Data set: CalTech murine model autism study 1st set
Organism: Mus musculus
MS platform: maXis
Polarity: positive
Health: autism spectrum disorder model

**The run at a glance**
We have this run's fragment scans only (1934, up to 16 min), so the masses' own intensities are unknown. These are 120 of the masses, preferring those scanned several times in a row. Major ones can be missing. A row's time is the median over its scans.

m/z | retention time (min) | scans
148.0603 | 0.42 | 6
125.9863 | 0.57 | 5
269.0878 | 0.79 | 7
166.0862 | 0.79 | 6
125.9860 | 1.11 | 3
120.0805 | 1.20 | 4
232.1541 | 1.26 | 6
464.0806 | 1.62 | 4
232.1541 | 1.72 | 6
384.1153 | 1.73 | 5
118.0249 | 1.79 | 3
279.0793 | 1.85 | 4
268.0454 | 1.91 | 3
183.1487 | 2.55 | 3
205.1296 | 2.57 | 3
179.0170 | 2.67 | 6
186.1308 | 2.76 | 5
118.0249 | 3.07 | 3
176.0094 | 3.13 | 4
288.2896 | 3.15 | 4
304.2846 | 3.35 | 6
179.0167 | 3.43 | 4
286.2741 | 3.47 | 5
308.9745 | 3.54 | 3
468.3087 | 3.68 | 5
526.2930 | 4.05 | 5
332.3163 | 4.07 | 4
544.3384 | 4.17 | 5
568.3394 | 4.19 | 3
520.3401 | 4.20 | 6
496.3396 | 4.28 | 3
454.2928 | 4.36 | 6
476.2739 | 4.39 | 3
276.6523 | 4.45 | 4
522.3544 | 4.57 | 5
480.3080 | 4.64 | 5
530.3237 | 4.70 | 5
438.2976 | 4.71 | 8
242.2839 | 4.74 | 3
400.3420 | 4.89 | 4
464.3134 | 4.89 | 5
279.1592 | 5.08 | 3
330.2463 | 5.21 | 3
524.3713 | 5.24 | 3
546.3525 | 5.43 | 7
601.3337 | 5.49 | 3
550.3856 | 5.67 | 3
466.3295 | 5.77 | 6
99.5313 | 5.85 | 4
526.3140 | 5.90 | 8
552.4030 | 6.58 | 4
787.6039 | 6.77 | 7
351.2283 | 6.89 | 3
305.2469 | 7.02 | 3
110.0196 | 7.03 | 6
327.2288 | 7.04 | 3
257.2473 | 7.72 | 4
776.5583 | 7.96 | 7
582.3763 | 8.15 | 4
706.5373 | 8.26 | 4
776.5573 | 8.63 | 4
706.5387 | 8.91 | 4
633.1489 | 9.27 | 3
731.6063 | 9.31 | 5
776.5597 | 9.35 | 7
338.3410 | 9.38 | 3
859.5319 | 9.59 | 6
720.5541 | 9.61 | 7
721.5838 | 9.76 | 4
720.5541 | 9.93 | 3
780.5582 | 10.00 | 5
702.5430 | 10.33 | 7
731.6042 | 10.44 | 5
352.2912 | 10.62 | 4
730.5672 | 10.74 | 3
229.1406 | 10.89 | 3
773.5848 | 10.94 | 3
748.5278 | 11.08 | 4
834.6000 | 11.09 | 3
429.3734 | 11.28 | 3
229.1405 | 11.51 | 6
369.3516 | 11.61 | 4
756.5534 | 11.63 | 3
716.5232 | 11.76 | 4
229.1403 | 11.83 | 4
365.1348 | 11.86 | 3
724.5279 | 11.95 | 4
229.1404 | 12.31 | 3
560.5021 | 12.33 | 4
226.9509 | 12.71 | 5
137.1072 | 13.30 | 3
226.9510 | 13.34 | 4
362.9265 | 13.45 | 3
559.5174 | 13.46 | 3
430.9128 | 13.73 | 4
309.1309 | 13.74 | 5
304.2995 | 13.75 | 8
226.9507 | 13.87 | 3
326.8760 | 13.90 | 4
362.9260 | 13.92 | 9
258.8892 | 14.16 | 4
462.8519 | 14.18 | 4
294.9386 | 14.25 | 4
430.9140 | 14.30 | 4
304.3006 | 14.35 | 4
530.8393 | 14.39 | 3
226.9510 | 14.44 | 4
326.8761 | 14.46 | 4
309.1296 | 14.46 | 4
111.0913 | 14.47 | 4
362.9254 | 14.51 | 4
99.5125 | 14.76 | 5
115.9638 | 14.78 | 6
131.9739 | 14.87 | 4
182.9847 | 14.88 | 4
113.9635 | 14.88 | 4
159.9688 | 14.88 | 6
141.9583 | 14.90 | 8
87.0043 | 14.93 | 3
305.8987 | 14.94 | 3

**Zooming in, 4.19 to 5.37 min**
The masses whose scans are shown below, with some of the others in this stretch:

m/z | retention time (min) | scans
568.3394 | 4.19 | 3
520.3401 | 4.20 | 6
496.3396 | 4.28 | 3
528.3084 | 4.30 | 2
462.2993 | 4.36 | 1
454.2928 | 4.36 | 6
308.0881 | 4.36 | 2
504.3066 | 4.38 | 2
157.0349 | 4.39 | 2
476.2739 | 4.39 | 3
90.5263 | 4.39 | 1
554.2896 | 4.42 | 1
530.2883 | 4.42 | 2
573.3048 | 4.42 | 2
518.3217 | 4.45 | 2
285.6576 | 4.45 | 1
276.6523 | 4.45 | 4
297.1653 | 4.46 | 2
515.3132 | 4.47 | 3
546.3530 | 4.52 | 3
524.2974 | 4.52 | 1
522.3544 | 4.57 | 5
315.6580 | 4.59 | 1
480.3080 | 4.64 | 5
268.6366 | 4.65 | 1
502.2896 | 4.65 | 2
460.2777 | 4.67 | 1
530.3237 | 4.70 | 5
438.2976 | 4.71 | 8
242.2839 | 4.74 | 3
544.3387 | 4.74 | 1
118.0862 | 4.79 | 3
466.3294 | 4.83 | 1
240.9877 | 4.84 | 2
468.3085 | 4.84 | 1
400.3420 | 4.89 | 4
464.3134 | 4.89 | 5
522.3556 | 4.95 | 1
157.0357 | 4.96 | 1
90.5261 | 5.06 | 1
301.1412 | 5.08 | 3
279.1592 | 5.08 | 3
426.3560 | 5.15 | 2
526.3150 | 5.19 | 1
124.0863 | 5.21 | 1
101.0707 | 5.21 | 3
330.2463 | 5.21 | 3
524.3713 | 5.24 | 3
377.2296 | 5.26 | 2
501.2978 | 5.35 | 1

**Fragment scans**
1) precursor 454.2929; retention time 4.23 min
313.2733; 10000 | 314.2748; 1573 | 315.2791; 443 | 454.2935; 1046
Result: Level 3: LPE 16:0 | C21H44NO7P | [M+H]+. Branching and the place of the chain on the backbone are not determined.
Peak assignments:
313.2733 = C19H37O3+ loss of C2H8NO4P
454.2935 = C21H45NO7P+ (precursor)

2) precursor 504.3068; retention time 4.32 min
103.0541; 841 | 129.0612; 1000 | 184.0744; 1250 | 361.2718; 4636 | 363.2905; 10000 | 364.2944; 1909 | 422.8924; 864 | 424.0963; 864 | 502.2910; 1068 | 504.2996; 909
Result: Tentative composition C25H47NO7P+.
Peak assignments:
103.0541 = C8H7+
361.2718 = C23H37O3+

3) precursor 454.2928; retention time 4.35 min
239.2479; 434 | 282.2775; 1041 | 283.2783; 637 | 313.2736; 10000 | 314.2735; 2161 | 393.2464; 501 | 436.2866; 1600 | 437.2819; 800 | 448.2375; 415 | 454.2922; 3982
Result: [M+H]+ of LPE 16:0, C21H44NO7P (rule-based lipid annotation). Branching and the place of the chain on the backbone are not determined.
Peak assignments:
282.2775 = C18H36NO+ loss of C3H9O6P
313.2736 = C19H37O3+ loss of C2H8NO4P
454.2922 = C21H45NO7P+ (precursor)

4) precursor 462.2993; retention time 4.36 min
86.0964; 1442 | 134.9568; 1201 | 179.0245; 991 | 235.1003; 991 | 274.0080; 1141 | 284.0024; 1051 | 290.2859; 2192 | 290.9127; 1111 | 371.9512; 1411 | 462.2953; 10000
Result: Low-mass fragments fit 86.0964 C5H12N+. Possible markers: 86.0964 (leucine or isoleucine immonium). No confident formula. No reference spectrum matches.

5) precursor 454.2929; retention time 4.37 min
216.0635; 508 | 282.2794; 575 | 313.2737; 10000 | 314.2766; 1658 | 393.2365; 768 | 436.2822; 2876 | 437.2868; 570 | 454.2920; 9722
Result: LPE 16:0, C21H44NO7P, [M+H]+; lysophosphatidylethanolamine by its class-specific fragments.
Peak assignments:
216.0635 = C5H15NO6P+
282.2794 = C18H36NO+ loss of C3H9O6P
313.2737 = C19H37O3+ loss of C2H8NO4P
436.2822 = C21H43NO6P+ loss of H2O
454.2920 = C21H45NO7P+ (precursor)

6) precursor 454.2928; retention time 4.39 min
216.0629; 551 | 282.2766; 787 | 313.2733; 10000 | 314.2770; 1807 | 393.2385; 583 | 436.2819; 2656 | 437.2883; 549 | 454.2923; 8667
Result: Level 3: LPE 16:0 | C21H44NO7P | [M+H]+. The spectrum gives chain length, not branching or attachment site.
Peak assignments:
216.0629 = C5H15NO6P+
313.2733 = C19H37O3+ loss of C2H8NO4P
393.2385 = C19H38O6P+ loss of C2H7NO
436.2819 = C21H43NO6P+ loss of H2O
454.2923 = C21H45NO7P+ (precursor)

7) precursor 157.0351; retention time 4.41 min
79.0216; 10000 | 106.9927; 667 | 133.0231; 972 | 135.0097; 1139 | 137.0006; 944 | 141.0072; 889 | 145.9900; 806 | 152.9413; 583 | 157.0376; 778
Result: Tentative composition C4H13O2S2+. This scan alone may not settle the call.
Peak assignments:
79.0216 = C2H7OS+ loss of C2H6OS

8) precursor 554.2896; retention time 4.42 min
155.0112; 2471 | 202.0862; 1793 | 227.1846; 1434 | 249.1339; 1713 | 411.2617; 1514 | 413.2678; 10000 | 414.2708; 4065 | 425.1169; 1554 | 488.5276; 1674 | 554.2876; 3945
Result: No confident formula. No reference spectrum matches.

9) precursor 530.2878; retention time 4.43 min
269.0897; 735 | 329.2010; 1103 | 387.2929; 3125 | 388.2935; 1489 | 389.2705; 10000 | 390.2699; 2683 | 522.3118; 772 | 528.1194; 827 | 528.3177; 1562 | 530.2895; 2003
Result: Composition C26H45NO8P+; not identified further. This scan alone may not settle the call.

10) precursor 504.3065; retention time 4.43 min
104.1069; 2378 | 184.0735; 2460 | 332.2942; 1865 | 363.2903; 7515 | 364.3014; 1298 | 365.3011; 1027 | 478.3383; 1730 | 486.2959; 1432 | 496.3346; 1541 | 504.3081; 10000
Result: Tentative composition C25H47NO7P+.
Peak assignments:
104.1069 = C5H14NO+
184.0735 = C5H15NO4P+
332.2942 = C22H38NO+ loss of C3H9O6P
363.2903 = C23H39O3+ loss of C2H8NO4P
486.2959 = C25H45NO6P+ loss of H2O
504.3081 = C25H47NO7P+ (precursor)

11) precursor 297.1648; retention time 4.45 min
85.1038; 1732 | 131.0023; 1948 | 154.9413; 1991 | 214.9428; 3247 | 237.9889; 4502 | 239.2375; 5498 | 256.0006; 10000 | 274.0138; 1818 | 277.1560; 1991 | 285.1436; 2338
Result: No confident formula. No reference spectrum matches.

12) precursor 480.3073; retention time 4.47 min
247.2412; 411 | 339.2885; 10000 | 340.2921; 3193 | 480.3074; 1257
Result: [M+H]+ of LPE 18:1, C23H46NO7P (rule-based lipid annotation).
Peak assignments:
247.2412 = C18H31+
339.2885 = C21H39O3+ loss of C2H8NO4P
480.3074 = C23H47NO7P+ (precursor)

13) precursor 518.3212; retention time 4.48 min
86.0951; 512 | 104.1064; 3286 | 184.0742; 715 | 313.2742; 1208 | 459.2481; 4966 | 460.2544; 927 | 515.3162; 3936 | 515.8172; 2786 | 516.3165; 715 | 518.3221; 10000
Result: Composition C24H50NNaO7P+; not identified further. This scan alone may not settle the call.

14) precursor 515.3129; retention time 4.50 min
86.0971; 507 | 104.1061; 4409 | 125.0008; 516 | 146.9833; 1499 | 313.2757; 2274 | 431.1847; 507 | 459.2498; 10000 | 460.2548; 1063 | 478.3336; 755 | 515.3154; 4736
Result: Precursor loses C4H8 to 459.2498. Low-mass fragments fit 104.1061 C5H14NO+. Possible markers: 104.1061 (choline). No confident formula. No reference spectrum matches.

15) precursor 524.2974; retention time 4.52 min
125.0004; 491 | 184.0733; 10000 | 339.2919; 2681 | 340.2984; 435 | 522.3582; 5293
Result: Ion C24H47NO9P+, likely [M+H]+ of C24H46NO9P; structure open. Class: Glycerophospholipids.
Peak assignments:
125.0004 = C2H6O4P+
184.0733 = C5H15NO4P+

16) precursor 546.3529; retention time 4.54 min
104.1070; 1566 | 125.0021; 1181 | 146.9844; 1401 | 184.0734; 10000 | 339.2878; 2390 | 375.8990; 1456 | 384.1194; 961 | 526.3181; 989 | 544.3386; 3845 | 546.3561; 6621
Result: A weak lead: LPC 20:3, C28H52NO7P, [M+H]+. This scan alone may not settle the call.
Peak assignments:
104.1070 = C5H14NO+
146.9844 = C4H4O4P+
184.0734 = C5H15NO4P+
339.2878 = C21H39O3+
546.3561 = C28H53NO7P+ (precursor)

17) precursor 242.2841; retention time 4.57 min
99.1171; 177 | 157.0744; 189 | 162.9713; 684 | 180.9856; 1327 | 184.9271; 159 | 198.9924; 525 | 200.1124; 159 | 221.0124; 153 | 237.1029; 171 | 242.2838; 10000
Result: Tentative composition C16H36N+.

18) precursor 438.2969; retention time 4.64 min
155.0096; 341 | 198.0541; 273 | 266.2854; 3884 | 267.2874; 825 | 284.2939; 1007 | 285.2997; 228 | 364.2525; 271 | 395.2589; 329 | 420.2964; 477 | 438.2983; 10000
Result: Composition C21H45NO6P+; not identified further. This scan alone may not settle the call.

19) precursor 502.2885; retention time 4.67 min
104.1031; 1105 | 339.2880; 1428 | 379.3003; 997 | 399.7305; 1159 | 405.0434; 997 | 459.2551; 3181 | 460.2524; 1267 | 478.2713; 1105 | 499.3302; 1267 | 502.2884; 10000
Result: Elutes with scan 12, and the two masses fit one molecule, C23H46NO7P, as [M+H]+ there and [M+Na]+ here. So this ion is probably C23H46NNaO7P+.

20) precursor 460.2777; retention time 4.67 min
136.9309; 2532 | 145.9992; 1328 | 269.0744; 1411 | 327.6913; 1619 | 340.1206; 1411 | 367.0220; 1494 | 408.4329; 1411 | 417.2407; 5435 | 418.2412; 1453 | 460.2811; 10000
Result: Tentative composition C21H44NNaO6P+. This scan alone may not settle the call.

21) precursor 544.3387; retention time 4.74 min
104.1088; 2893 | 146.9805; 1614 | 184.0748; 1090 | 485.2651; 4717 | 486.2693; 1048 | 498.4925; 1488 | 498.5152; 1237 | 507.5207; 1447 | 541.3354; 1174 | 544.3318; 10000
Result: Precursor loses C3H9N to 485.2651. No confident formula. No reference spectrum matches.

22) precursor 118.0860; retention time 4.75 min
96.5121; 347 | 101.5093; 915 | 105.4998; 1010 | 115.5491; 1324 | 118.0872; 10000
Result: Composition C5H12NO2+; not identified further. This scan alone may not settle the call.

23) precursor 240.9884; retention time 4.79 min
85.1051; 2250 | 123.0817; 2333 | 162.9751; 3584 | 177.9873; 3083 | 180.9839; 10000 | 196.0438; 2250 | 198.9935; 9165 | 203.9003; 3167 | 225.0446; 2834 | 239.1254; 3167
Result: Reads as inorganic or metal-containing ion. This scan alone may not settle the call.

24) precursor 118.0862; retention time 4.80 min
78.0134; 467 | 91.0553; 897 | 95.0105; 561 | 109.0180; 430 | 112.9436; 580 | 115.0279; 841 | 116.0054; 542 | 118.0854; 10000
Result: Tentative composition C5H12NO2+.

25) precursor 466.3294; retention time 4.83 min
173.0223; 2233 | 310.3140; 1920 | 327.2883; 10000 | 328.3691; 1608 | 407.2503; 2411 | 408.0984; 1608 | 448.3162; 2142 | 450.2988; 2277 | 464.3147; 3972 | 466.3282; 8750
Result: Formula candidates: C23H49NO6P+, score 0.55. Top candidate: [M+H]+ of C23H48NO6P. If C23H49NO6P+: assigned product ions: 450.2988 C22H45NO6P+, 448.3162 C23H47NO5P+, 327.2883 C20H39O3+. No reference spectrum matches.

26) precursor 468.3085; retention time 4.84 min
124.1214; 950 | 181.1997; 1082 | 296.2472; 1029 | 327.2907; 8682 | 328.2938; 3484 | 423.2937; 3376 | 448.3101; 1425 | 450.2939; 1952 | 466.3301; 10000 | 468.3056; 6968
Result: Tentative composition C22H47NO7P+.

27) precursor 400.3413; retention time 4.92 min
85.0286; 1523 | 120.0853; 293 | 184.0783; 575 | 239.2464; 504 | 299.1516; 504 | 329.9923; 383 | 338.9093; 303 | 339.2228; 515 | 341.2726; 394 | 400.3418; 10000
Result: Composition C23H46NO4+; not identified further.

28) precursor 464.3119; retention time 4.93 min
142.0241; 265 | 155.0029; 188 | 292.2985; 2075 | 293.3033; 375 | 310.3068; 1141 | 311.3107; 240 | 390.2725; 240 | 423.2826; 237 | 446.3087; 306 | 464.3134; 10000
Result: A weak lead: LPE O-18:2, C23H46NO6P, [M+H]+.

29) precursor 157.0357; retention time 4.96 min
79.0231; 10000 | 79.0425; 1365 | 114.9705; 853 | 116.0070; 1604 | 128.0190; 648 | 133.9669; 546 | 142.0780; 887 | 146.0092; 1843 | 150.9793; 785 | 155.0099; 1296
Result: Tentative composition C4H13O2S2+. The call may need more than this one scan. Much of the strong signal is not assigned to this ion.

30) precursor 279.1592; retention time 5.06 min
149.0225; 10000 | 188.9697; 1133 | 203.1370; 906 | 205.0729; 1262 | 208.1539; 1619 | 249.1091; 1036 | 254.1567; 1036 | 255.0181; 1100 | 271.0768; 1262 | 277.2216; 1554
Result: Tentative composition C16H23O4+.

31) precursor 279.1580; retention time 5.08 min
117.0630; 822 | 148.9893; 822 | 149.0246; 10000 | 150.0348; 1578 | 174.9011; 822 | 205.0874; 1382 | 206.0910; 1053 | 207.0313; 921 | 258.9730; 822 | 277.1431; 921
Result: Composition C16H23O4+; not identified further.

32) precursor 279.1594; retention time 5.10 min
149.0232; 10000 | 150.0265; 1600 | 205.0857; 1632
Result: [M+H]+ of C16H22O4; a weak lead is Dibutyl phthalate, CCCCOC(=O)c1ccccc1C(=O)OCCCC or something close to it. Class: Benzene and substituted derivatives.
Candidates for C16H22O4 [M+H]+, with the chance of each:
Dibutyl phthalate, CCCCOC(=O)c1ccccc1C(=O)OCCCC: 0.39
Butyl isobutyl phthalate, CCCCOC(=O)c1ccccc1C(=O)OCC(C)C: 0.16
Diisobutyl phthalate, CC(C)COC(=O)c1ccccc1C(=O)OCC(C)C: 0.06
Octyl hydrogen phthalate, CCCCCCCCOC(=O)c1ccccc1C(=O)O: 0.04
not listed: 0.35
Peak assignments:
149.0232 = C8H5O3+ loss of C8H18O
205.0857 = C12H13O3+ loss of C4H10O

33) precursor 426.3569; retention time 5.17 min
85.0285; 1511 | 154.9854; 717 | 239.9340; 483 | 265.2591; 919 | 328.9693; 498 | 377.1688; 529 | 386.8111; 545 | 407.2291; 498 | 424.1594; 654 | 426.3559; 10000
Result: Tentative composition C25H48NO4+.

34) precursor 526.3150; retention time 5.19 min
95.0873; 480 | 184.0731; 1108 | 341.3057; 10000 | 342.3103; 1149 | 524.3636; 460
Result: A weak lead: LPS 18:0, C24H48NO9P, [M+H]+.
Peak assignments:
184.0731 = C5H15NO4P+
341.3057 = C21H41O3+ loss of C3H8NO6P

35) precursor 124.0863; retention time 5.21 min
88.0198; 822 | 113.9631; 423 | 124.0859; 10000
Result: Tentative composition C6H10N3+. This scan alone may not settle the call.

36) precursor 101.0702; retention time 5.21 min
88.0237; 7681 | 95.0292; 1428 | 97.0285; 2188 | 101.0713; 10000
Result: Tentative composition C4H9N2O+. This scan alone may not settle the call.

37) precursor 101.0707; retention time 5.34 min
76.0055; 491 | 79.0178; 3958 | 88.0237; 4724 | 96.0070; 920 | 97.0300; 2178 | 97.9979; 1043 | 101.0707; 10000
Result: Ion C4H9N2O+, likely [M+H]+ of C4H8N2O; structure open.

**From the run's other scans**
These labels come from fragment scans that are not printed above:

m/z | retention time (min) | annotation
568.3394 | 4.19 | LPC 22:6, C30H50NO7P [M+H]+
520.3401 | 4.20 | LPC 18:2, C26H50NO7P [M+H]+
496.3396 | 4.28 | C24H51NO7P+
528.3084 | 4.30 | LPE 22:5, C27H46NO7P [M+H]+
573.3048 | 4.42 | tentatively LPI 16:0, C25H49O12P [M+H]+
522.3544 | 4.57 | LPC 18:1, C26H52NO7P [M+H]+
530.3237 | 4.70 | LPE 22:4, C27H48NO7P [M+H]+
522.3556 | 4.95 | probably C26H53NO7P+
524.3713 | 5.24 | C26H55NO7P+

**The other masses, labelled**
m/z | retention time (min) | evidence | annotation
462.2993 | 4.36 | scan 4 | not assigned
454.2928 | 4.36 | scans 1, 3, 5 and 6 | LPE 16:0, C21H44NO7P [M+H]+
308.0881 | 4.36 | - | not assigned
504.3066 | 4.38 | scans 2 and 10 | tentatively C25H47NO7P+
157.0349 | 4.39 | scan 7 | tentatively C4H13O2S2+
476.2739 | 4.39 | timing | probably [M+Na]+ of the molecule that gives 454.2928 (LPE 16:0)
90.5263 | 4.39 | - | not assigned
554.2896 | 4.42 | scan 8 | not assigned
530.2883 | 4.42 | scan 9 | probably C26H45NO8P+
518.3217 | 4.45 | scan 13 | probably C24H50NNaO7P+
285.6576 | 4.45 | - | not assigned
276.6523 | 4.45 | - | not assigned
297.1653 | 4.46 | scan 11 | not assigned
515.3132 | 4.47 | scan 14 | not assigned
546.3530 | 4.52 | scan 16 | tentatively LPC 20:3, C28H52NO7P [M+H]+
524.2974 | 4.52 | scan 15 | probably C24H46NO9P [M+H]+
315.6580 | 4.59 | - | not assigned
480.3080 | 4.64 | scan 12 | LPE 18:1, C23H46NO7P [M+H]+
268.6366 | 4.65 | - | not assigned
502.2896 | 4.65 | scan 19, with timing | probably [M+Na]+ of the molecule that gives 480.3080 (LPE 18:1)
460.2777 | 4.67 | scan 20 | tentatively C21H44NNaO6P+
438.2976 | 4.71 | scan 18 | probably C21H45NO6P+
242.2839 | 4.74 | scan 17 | tentatively C16H36N+
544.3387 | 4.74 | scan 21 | not assigned
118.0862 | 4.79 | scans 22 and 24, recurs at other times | probably C5H12NO2+ (perhaps background, or a peak's tail)
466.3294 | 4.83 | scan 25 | not assigned
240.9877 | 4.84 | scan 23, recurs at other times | probably an inorganic or metal-containing ion (perhaps background, or a peak's tail)
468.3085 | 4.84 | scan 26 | tentatively C22H47NO7P+
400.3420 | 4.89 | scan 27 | probably C23H46NO4+
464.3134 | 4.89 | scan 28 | tentatively LPE O-18:2, C23H46NO6P [M+H]+
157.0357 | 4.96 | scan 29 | tentatively C4H13O2S2+ (the spectrum may be mixed)
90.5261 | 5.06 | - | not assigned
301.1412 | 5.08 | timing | probably [M+Na]+ of the molecule that gives 279.1592 (tentatively Dibutyl phthalate or an isomer), usually a lab contaminant
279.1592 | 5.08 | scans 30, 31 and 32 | tentatively Dibutyl phthalate or an isomer, C16H22O4 [M+H]+, usually a lab contaminant
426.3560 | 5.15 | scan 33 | tentatively C25H48NO4+
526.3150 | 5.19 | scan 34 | tentatively LPS 18:0, C24H48NO9P [M+H]+
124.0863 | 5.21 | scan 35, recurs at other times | tentatively C6H10N3+ (perhaps background, or a peak's tail)
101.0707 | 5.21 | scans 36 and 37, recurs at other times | probably C4H8N2O [M+H]+ (perhaps background, or a peak's tail)
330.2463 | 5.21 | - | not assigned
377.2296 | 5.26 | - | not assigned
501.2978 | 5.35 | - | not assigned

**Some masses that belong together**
- At 4.36 min, 2 masses probably come from one molecule, LPE 16:0 (C21H44NO7P): 454.2928 [M+H]+ and 476.2739 [M+Na]+.
- At 4.64 min, 2 masses probably come from one molecule, LPE 18:1 (C23H46NO7P): 480.3080 [M+H]+ and 502.2896 [M+Na]+.
- At 5.08 min, 2 masses probably come from one molecule, tentatively Dibutyl phthalate or an isomer (C16H22O4), usually a lab contaminant: 279.1592 [M+H]+ and 301.1412 [M+Na]+.